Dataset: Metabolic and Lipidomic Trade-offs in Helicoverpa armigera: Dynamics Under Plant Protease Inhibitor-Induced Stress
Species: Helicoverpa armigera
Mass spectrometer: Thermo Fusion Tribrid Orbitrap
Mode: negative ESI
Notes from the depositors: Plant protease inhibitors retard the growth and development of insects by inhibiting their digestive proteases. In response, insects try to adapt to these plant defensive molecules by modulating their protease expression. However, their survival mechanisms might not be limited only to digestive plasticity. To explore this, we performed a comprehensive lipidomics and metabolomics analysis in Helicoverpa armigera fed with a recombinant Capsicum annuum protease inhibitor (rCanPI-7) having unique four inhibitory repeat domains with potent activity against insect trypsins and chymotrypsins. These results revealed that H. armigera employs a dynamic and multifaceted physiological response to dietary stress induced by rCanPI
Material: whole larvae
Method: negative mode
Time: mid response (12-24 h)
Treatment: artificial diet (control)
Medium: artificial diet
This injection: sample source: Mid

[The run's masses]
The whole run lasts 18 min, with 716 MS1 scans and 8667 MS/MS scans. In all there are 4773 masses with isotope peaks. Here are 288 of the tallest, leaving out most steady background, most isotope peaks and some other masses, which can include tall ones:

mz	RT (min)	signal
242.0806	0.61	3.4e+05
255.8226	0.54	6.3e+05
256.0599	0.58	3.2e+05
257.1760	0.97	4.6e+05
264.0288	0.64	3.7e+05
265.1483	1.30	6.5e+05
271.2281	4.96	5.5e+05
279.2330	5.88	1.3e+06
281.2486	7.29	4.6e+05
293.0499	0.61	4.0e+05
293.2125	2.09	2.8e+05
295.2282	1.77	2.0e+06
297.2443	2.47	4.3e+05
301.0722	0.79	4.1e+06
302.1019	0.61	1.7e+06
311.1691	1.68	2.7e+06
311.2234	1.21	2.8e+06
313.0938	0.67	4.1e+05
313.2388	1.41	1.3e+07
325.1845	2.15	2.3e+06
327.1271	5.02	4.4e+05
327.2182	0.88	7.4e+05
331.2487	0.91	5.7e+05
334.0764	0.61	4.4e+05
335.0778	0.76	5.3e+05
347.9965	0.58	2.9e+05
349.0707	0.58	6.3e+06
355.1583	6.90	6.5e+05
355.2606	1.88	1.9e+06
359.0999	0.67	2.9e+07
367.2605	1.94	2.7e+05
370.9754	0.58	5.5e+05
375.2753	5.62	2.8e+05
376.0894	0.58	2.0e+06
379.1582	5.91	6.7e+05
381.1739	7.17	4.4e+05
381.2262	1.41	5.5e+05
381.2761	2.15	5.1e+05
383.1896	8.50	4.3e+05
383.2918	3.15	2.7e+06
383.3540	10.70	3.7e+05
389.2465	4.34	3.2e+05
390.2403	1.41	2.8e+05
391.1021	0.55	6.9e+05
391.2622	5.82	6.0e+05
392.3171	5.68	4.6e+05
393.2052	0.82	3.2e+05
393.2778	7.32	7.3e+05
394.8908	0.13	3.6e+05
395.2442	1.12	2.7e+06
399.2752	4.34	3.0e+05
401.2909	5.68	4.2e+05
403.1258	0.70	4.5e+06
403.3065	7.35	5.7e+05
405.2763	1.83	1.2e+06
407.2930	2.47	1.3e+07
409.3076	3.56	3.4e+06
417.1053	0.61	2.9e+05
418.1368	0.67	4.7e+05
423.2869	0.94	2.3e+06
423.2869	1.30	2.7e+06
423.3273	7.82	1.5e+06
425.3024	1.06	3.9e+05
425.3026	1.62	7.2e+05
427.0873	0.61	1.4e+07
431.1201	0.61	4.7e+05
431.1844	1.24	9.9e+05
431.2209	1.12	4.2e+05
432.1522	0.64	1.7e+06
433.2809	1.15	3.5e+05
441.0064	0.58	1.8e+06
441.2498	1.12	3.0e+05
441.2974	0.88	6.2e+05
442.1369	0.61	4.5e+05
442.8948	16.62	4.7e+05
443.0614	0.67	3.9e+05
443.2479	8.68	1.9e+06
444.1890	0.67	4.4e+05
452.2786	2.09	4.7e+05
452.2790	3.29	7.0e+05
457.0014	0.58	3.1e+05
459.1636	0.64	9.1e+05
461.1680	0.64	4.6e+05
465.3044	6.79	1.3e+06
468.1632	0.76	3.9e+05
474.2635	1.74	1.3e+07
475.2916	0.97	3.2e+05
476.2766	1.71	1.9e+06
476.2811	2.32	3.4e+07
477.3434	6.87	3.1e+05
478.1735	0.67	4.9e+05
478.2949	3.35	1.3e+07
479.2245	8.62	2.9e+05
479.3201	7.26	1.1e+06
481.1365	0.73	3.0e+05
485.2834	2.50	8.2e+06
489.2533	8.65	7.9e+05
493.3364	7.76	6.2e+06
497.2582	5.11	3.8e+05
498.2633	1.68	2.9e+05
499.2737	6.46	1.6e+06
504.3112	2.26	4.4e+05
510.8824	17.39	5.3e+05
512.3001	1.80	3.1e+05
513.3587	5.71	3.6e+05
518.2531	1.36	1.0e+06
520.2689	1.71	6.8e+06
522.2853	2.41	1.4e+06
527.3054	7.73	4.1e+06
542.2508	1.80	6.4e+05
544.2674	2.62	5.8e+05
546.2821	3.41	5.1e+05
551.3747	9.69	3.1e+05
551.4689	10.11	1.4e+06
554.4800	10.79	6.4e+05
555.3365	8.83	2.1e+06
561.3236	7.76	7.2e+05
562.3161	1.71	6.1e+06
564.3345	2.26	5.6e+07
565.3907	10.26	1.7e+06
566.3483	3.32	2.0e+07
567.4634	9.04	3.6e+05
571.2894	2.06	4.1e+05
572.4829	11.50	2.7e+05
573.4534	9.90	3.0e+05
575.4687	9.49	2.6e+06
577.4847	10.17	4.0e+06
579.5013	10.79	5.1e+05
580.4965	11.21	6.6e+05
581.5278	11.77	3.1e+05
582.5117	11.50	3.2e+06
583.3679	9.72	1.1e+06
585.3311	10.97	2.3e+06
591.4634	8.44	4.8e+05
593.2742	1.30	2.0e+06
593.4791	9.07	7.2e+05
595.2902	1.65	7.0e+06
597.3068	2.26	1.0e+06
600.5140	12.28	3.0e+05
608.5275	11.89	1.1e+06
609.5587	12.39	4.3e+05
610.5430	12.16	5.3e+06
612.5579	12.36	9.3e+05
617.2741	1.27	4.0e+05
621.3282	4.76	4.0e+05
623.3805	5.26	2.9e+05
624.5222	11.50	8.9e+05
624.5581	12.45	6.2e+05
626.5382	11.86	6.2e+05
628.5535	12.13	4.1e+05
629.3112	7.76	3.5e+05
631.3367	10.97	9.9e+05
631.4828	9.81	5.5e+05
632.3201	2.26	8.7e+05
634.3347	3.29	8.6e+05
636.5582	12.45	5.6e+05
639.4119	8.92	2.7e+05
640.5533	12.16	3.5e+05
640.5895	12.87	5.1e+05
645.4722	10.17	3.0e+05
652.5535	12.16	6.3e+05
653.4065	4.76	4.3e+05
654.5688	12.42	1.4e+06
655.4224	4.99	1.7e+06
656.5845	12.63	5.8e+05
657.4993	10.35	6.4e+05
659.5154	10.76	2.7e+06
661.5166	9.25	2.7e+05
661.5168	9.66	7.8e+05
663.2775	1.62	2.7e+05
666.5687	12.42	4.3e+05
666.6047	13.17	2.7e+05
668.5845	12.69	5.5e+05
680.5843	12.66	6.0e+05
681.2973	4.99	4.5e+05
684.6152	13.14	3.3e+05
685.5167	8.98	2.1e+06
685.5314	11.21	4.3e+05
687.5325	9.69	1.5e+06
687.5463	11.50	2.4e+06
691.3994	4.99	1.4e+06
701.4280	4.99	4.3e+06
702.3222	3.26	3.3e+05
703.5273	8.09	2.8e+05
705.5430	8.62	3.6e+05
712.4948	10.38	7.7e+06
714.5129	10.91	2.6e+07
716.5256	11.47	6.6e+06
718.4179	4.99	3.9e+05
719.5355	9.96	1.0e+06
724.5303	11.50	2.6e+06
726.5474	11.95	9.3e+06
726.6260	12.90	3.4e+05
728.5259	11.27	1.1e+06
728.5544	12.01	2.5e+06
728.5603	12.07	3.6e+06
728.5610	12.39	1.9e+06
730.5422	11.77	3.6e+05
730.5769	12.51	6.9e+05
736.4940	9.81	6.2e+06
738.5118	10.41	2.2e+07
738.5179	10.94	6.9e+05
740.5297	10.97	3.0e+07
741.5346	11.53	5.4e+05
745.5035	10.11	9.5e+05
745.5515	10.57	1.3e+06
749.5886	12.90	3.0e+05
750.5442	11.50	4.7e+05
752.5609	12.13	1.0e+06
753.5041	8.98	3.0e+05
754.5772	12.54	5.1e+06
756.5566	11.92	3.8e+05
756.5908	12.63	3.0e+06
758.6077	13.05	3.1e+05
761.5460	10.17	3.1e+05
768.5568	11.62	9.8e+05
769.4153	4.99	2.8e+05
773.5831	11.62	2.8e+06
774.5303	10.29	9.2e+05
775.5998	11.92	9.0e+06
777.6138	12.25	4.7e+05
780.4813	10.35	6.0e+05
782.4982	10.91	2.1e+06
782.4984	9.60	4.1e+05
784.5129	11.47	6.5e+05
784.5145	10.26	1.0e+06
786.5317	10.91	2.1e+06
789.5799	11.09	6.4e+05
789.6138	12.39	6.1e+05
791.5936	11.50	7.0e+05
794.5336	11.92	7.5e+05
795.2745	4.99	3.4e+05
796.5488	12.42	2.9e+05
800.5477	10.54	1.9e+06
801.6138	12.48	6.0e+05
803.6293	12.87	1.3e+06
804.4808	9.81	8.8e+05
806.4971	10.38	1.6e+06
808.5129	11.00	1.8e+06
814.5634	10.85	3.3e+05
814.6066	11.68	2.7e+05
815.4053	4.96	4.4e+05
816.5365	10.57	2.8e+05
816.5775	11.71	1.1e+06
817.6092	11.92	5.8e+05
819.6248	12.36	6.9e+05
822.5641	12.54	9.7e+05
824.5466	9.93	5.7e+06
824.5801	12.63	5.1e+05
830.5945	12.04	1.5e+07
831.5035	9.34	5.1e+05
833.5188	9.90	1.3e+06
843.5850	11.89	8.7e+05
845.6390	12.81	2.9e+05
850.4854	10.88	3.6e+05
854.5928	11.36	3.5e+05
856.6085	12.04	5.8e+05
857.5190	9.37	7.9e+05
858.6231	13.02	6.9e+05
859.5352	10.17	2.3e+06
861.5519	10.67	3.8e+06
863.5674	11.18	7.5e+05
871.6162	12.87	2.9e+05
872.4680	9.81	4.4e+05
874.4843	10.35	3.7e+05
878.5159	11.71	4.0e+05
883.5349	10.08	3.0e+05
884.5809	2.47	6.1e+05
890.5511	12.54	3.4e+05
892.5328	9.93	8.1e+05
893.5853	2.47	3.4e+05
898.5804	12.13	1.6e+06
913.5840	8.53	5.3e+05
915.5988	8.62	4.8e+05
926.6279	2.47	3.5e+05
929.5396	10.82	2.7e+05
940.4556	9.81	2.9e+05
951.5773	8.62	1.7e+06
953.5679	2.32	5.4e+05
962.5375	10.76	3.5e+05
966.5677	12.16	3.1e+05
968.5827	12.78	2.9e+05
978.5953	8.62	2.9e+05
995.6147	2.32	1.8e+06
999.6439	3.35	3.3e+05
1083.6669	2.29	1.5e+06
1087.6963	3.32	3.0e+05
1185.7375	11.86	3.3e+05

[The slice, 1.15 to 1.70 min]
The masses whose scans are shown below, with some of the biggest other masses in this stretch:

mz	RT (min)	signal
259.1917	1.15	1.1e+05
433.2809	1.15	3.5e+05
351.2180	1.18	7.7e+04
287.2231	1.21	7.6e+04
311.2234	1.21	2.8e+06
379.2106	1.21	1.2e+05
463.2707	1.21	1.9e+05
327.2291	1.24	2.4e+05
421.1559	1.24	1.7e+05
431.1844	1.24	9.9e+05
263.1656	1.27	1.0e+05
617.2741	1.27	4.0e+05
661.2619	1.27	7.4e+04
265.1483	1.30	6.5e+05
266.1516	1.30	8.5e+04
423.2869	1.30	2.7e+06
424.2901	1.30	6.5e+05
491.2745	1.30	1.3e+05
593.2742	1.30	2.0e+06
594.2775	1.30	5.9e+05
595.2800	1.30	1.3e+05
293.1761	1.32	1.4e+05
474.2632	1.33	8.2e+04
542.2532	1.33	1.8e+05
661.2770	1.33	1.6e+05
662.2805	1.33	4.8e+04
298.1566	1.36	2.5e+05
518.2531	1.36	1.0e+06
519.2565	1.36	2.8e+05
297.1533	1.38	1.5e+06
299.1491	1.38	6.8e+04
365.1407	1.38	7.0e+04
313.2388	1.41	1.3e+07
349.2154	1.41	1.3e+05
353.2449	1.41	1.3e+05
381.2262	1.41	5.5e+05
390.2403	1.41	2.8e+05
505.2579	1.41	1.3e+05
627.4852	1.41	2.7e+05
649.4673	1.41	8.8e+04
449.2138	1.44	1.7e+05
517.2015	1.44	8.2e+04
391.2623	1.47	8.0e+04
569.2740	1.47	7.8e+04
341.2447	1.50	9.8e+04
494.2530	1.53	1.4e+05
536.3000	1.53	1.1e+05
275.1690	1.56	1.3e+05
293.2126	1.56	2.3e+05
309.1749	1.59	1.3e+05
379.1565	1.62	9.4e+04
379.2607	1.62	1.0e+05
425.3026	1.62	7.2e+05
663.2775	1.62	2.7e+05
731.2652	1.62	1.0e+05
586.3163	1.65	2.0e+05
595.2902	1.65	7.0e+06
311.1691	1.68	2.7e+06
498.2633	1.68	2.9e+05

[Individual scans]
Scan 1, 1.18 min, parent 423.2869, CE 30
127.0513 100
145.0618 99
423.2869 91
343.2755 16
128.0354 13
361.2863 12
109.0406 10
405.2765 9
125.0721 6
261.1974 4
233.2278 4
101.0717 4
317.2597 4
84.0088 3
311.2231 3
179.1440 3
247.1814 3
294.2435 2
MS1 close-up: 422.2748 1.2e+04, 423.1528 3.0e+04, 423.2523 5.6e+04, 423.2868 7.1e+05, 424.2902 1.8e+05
The ion is C23H39N2O5-. Likely class: Carboxylic acids and derivatives.
Peak assignments: 109.0406 = C5H5N2O-; 125.0721 = C6H9N2O-; 127.0513 = C5H7N2O2-; 128.0354 = C5H6NO3-; 145.0618 = C5H9N2O3-; 261.1974 = C16H25N2O-; 343.2755 = C22H35N2O- (CH4O4 lost); 361.2863 = C22H37N2O2- (CH2O3 lost); 405.2765 = C23H37N2O4- (H2O lost); 423.2869 = C23H39N2O5- (precursor)

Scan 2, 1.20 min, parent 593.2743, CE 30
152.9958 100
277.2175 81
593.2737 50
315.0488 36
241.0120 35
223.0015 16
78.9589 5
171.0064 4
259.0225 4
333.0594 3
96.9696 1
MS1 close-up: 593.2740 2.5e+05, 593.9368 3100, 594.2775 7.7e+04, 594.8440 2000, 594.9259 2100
[M-H]- of LPI 18:3, C27H47O12P (rule-based lipid annotation).
Peak assignments: 78.9589 = O3P-; 152.9958 = C3H6O5P-; 171.0064 = C3H8O6P-; 223.0015 = C6H8O7P-; 241.0120 = C6H10O8P-; 277.2175 = C18H29O2-; 315.0488 = C9H16O10P-; 593.2737 = C27H46O12P- (precursor)

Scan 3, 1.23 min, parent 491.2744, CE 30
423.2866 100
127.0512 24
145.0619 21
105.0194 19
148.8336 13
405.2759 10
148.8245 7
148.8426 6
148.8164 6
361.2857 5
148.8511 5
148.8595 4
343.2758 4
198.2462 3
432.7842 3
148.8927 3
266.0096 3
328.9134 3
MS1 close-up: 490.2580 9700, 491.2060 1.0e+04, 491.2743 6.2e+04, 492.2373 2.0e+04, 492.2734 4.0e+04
Unknown.

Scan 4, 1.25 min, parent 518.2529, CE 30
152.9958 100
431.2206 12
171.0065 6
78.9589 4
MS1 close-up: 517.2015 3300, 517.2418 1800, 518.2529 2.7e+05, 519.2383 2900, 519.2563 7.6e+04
[M-H]- of LPS 18:3, C24H42NO9P.
Peak assignments: 152.9958 = C3H6O5P-; 171.0065 = C3H8O6P-; 431.2206 = C21H36O7P- (C3H5NO2 lost)

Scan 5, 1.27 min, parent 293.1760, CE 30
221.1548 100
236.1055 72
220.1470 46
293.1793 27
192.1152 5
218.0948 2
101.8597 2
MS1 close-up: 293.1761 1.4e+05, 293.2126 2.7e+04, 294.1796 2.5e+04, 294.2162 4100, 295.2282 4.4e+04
Level 4: C17H25O4-.
Peak assignments: 220.1470 = C14H20O2-•; 221.1548 = C14H21O2- (C3H4O2 lost); 236.1055 = C13H16O4-•; 293.1793 = C17H25O4- (precursor)

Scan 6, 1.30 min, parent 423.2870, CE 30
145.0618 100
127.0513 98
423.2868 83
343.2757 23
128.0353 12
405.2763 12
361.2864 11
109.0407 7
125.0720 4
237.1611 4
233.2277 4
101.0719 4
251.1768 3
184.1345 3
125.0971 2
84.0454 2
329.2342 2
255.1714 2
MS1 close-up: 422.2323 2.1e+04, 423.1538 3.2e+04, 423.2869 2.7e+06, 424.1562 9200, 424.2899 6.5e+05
The ion is C23H39N2O5-.
Peak assignments: 109.0407 = C5H5N2O-; 125.0720 = C6H9N2O-; 127.0513 = C5H7N2O2-; 128.0353 = C5H6NO3-; 145.0618 = C5H9N2O3-; 233.2277 = C17H29-; 237.1611 = C13H21N2O2-; 343.2757 = C22H35N2O- (CH4O4 lost); 361.2864 = C22H37N2O2- (CH2O3 lost); 405.2763 = C23H37N2O4- (H2O lost); 423.2868 = C23H39N2O5- (precursor)

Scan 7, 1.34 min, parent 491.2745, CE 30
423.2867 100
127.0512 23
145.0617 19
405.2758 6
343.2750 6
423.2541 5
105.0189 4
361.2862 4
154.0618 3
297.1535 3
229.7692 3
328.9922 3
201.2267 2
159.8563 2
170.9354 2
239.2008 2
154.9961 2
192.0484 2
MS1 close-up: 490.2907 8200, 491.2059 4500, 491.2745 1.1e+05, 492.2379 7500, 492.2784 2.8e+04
Ion C24H40N2NaO7-, likely [M-H+HCOONa]- of C23H40N2O5; structure open. Likely class: Carboxylic acids and derivatives. This ion alone may not settle the call.
Peak assignments: 105.0189 = C3H5O4-; 127.0512 = C5H7N2O2-; 145.0617 = C5H9N2O3-; 423.2867 = C23H39N2O5- (CHNaO2 lost)

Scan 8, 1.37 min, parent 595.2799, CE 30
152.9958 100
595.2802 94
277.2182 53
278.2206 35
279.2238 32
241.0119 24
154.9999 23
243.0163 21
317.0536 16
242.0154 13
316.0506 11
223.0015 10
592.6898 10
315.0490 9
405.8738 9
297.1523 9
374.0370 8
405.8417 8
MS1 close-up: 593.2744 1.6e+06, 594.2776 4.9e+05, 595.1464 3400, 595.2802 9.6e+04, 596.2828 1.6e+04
Tentatively the lipid LPI 18:3 (C27H47O12P, [M-H]-). What was isolated is the M+2 isotope of that ion.

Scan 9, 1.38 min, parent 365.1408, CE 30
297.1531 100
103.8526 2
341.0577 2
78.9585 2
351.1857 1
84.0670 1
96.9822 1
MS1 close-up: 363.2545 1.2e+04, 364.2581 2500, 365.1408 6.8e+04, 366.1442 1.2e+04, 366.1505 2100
Ion C17H26NaO5S-, likely [M-H+HCOONa]- of C16H26O3S; structure open. This ion alone may not settle the call.
Peak assignments: 297.1531 = C16H25O3S- (CHNaO2 lost)

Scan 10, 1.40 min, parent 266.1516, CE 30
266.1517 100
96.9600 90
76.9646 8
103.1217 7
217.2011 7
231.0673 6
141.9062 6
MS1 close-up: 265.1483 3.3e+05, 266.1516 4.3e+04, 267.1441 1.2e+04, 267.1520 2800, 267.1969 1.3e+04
Ion C12H25O4S-, likely [M-H]- of C12H26O4S; structure open. Likely class: Organic sulfuric acids and derivatives. What was isolated is the M+1 isotope of that ion.

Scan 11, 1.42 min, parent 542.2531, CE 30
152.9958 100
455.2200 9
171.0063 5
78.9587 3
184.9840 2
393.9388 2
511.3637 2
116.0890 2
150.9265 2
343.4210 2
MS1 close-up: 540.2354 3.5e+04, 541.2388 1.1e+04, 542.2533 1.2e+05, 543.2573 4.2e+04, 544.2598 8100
Tentatively the lipid LPS 20:5 (C26H42NO9P, [M-H]-).
Peak assignments: 152.9958 = C3H6O5P-; 171.0063 = C3H8O6P-; 455.2200 = C23H36O7P- (C3H5NO2 lost)

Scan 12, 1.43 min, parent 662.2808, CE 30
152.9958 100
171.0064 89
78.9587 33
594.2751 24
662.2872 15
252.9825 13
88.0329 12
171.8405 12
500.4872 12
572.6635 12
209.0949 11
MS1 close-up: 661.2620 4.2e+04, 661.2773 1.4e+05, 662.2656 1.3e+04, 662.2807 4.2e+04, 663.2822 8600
Tentative formulas, best first: C26H49NO16P- 0.77; C37H46NO6P2- 0.09. If right, neutral C26H50NO16P, [M-H]-. Under C26H49NO16P-: peaks explained: 252.9825 C6H5O11-, 209.0949 C8H18O4P-, 171.0064 C3H8O6P-, 152.9958 C3H6O5P-, 78.9587 O3P-.

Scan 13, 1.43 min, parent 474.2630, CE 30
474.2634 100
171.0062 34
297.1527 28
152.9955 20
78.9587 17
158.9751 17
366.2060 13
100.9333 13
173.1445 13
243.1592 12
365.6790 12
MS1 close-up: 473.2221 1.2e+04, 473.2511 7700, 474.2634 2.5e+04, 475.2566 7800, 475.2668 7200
Ion C23H41NO7P-, likely [M-H]- of C23H42NO7P; structure open. Likely class: Glycerophospholipids.
Candidates for C23H42NO7P [M-H]-, with the chance of each: GP-NAE 18:3, CCC=CCC=CCC=CCCCCCCCC(=O)NCCOP(=O)(O)OCC(O)CO: 0.49; CCC=CCC=CCC=CCCCCCCCC(=O)C(CN)OP(=O)(O)OCC(O)CO: 0.04; not listed: 0.47
Peak assignments: 78.9587 = O3P-; 152.9955 = C3H6O5P-; 171.0062 = C3H8O6P-; 243.1592 = C13H23O4-; 474.2634 = C23H41NO7P- (precursor)

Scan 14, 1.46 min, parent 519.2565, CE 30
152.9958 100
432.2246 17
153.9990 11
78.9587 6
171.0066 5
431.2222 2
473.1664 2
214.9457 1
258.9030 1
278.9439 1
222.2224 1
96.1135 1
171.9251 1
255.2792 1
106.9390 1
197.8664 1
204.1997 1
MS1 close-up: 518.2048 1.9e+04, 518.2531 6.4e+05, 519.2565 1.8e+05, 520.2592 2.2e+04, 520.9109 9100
Probably LPS 18:3, C24H42NO9P, as [M-H]-. What was isolated is the M+1 isotope of that ion.

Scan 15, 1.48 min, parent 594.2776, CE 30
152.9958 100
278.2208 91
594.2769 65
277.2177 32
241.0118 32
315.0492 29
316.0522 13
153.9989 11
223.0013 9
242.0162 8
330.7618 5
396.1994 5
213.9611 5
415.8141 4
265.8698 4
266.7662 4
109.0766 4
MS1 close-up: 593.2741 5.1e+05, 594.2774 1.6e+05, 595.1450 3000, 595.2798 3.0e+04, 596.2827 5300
The ion is C27H46O12P-. What was isolated is the M+1 isotope of that ion.

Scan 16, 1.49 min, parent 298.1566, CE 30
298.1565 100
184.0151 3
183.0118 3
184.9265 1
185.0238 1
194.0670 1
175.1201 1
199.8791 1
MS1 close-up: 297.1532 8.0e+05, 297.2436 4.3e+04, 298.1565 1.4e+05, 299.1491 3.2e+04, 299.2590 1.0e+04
The ion is C16H25O3S-. What was isolated is the M+1 isotope of that ion.

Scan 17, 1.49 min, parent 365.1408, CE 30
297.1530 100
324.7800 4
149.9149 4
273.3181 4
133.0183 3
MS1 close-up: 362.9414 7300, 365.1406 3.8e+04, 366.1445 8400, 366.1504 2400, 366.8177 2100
Ion C17H26NaO5S-, likely [M-H+HCOONa]- of C16H26O3S; structure open. Likely class: Benzene and substituted derivatives. This ion alone may not settle the call.
Peak assignments: 297.1530 = C16H25O3S- (CHNaO2 lost)

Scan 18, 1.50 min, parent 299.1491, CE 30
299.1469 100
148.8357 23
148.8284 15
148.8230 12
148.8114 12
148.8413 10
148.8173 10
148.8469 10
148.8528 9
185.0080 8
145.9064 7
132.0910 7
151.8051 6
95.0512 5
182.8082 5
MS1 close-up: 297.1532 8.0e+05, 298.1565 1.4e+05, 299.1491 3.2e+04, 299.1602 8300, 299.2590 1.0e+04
Best ion formula, uncertain: C16H25O3S-. What was isolated is the M+2 isotope of that ion.

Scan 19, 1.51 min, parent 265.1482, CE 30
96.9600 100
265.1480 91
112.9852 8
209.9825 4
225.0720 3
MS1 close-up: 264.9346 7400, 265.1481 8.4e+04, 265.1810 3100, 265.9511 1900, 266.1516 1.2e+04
Ion C12H25O4S-, likely [M-H]- of C12H26O4S; structure open. Likely class: Organic sulfuric acids and derivatives.
Peak assignments: 96.9600 = HO4S-; 265.1480 = C12H25O4S- (precursor)

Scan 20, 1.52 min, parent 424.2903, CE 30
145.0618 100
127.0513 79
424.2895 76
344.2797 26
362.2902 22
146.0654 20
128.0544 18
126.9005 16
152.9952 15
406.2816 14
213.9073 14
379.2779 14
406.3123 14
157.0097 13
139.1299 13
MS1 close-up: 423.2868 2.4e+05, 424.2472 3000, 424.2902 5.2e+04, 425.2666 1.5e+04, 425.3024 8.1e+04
Ion C23H39N2O5-, likely [M-H]- of C23H40N2O5; structure open. Likely class: Carboxylic acids and derivatives. What was isolated is the M+1 isotope of that ion.

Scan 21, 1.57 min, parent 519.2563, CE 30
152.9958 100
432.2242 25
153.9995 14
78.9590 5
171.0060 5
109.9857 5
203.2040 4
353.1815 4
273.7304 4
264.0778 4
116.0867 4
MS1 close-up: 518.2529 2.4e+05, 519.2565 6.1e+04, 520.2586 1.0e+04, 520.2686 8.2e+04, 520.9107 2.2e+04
Probably LPS 18:3, C24H42NO9P, as [M-H]-. What was isolated is the M+1 isotope of that ion.

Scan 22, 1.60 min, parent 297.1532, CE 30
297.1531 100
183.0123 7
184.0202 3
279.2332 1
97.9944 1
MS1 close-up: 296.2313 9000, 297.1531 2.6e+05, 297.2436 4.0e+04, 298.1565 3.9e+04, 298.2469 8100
This mass peaks at the same time as that of scan 9, and together they fit one molecule, C16H26O3S, as [M-H+HCOONa]- there and [M-H]- here. So this ion is probably C16H25O3S-.
Candidates for C16H26O3S [M-H]-, with the chance of each: 4-decylbenzenesulfonic acid, CCCCCCCCCCc1ccc(S(=O)(=O)O)cc1: 0.26; 4-decan-3-ylbenzenesulfonic acid, CCCCCCCC(CC)c1ccc(S(=O)(=O)O)cc1: 0.07; 4-(7-methylnonan-3-yl)benzenesulfonic acid, CCC(C)CCCC(CC)c1ccc(S(=O)(=O)O)cc1: 0.05; not listed: 0.62
Peak assignments: 183.0123 = C8H7O3S-; 184.0202 = C8H8O3S-•; 297.1531 = C16H25O3S- (precursor)

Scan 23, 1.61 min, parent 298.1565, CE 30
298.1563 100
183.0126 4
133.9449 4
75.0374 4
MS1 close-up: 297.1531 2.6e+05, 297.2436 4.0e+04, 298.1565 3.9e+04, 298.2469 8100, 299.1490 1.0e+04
The ion is C16H25O3S-. What was isolated is the M+1 isotope of that ion.

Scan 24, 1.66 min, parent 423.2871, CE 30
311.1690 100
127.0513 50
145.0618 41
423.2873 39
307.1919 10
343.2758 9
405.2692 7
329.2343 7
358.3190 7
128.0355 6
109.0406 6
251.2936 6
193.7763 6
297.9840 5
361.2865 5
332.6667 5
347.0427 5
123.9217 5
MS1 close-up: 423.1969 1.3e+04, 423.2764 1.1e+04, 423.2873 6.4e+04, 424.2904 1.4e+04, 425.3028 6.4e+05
This mass peaks at the same time as that of scan 7, and the two masses fit one molecule, C23H40N2O5, as [M-H+HCOONa]- there and [M-H]- here. That would make the ion C23H39N2O5-.

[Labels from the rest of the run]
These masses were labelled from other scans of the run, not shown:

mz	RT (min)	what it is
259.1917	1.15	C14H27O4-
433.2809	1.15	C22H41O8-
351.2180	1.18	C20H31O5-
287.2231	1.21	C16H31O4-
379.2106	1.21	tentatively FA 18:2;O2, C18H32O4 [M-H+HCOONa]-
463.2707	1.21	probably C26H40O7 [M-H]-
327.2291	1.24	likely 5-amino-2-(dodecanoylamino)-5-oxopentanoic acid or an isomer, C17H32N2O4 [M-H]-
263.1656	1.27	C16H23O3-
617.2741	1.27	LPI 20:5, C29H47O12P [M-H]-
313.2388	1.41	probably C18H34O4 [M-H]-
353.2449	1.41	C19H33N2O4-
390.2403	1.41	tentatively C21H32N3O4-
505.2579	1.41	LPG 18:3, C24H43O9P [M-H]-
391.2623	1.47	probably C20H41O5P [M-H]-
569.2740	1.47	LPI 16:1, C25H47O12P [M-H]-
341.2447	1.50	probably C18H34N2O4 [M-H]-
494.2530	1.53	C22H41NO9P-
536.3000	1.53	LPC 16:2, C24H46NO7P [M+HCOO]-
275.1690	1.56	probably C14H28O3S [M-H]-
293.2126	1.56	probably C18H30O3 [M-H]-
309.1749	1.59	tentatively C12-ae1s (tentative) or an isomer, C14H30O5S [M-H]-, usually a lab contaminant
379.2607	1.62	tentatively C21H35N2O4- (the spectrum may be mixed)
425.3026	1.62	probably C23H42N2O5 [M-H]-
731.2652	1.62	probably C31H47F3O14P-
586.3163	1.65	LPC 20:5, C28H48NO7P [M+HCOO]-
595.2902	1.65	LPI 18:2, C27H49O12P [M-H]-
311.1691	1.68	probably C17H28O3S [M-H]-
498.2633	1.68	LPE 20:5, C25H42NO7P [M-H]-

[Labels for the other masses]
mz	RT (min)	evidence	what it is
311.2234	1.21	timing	probably [M-H]- of the molecule that gives 379.2106 (tentatively FA 18:2;O2)
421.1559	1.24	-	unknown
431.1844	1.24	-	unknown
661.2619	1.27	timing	probably [M-H+HCOONa]- of the molecule that gives 593.2742 (LPI 18:3)
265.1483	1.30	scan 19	probably C12H26O4S [M-H]-
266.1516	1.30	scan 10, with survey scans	probably an isotope peak of 265.1483
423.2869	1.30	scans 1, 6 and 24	probably C23H40N2O5 [M-H]-
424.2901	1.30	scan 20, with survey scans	probably an isotope peak of 423.2869
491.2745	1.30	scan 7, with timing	probably [M-H+HCOONa]- of the molecule that gives 423.2869 (C23H40N2O5)
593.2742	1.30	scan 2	LPI 18:3, C27H47O12P [M-H]-
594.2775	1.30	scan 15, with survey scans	probably an isotope peak of 593.2742
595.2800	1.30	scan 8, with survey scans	probably an isotope peak of 593.2742
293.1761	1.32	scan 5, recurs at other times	C17H25O4- (perhaps background, or a peak's tail)
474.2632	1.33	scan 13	probably C23H42NO7P [M-H]-
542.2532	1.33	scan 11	tentatively LPS 20:5, C26H42NO9P [M-H]-
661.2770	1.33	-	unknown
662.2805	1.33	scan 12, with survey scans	probably an isotope peak of 661.2770
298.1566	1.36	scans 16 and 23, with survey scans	probably an isotope peak of 297.1533
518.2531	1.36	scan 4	LPS 18:3, C24H42NO9P [M-H]-
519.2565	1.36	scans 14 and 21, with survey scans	probably an isotope peak of 518.2531
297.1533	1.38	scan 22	probably C16H26O3S [M-H]-
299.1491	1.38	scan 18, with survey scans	probably an isotope peak of 297.1533
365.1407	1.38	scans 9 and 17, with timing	probably [M-H+HCOONa]- of the molecule that gives 297.1533 (C16H26O3S)
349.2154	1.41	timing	probably [M+Cl]- of the molecule that gives 313.2388 (C18H34O4)
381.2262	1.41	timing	probably [M-H+HCOONa]- of the molecule that gives 313.2388 (C18H34O4)
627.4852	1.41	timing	probably [2M-H]- of the molecule that gives 313.2388 (C18H34O4)
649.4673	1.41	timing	probably [2M+Na-2H]- of the molecule that gives 313.2388 (C18H34O4)
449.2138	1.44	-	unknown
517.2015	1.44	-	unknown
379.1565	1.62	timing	probably [M-H+HCOONa]- of the molecule that gives 311.1691 (C17H28O3S)
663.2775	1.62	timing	probably [M-H+HCOONa]- of the molecule that gives 595.2902 (LPI 18:2)

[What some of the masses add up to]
- At 1.21 min, 2 masses probably come from one molecule, tentatively FA 18:2;O2 (C18H32O4): 379.2106 [M-H+HCOONa]- and 311.2234 [M-H]-.
- At 1.30 min, 2 masses probably come from one molecule, LPI 18:3 (C27H47O12P): 593.2742 [M-H]- and 661.2619 [M-H+HCOONa]-.
- At 1.30 min, 2 masses probably come from one molecule, C23H40N2O5: 423.2869 [M-H]- and 491.2745 [M-H+HCOONa]-.
- At 1.38 min, 2 masses probably come from one molecule, C16H26O3S: 297.1533 [M-H]- and 365.1407 [M-H+HCOONa]-.
- At 1.41 min, 5 masses probably come from one molecule, C18H34O4: 313.2388 [M-H]-, 349.2154 [M+Cl]-, 381.2262 [M-H+HCOONa]-, 627.4852 [2M-H]- and 649.4673 [2M+Na-2H]-.
- At 1.65 min, 2 masses probably come from one molecule, LPI 18:2 (C27H49O12P): 595.2902 [M-H]- and 663.2775 [M-H+HCOONa]-.
- At 1.68 min, 2 masses probably come from one molecule, C17H28O3S: 311.1691 [M-H]- and 379.1565 [M-H+HCOONa]-.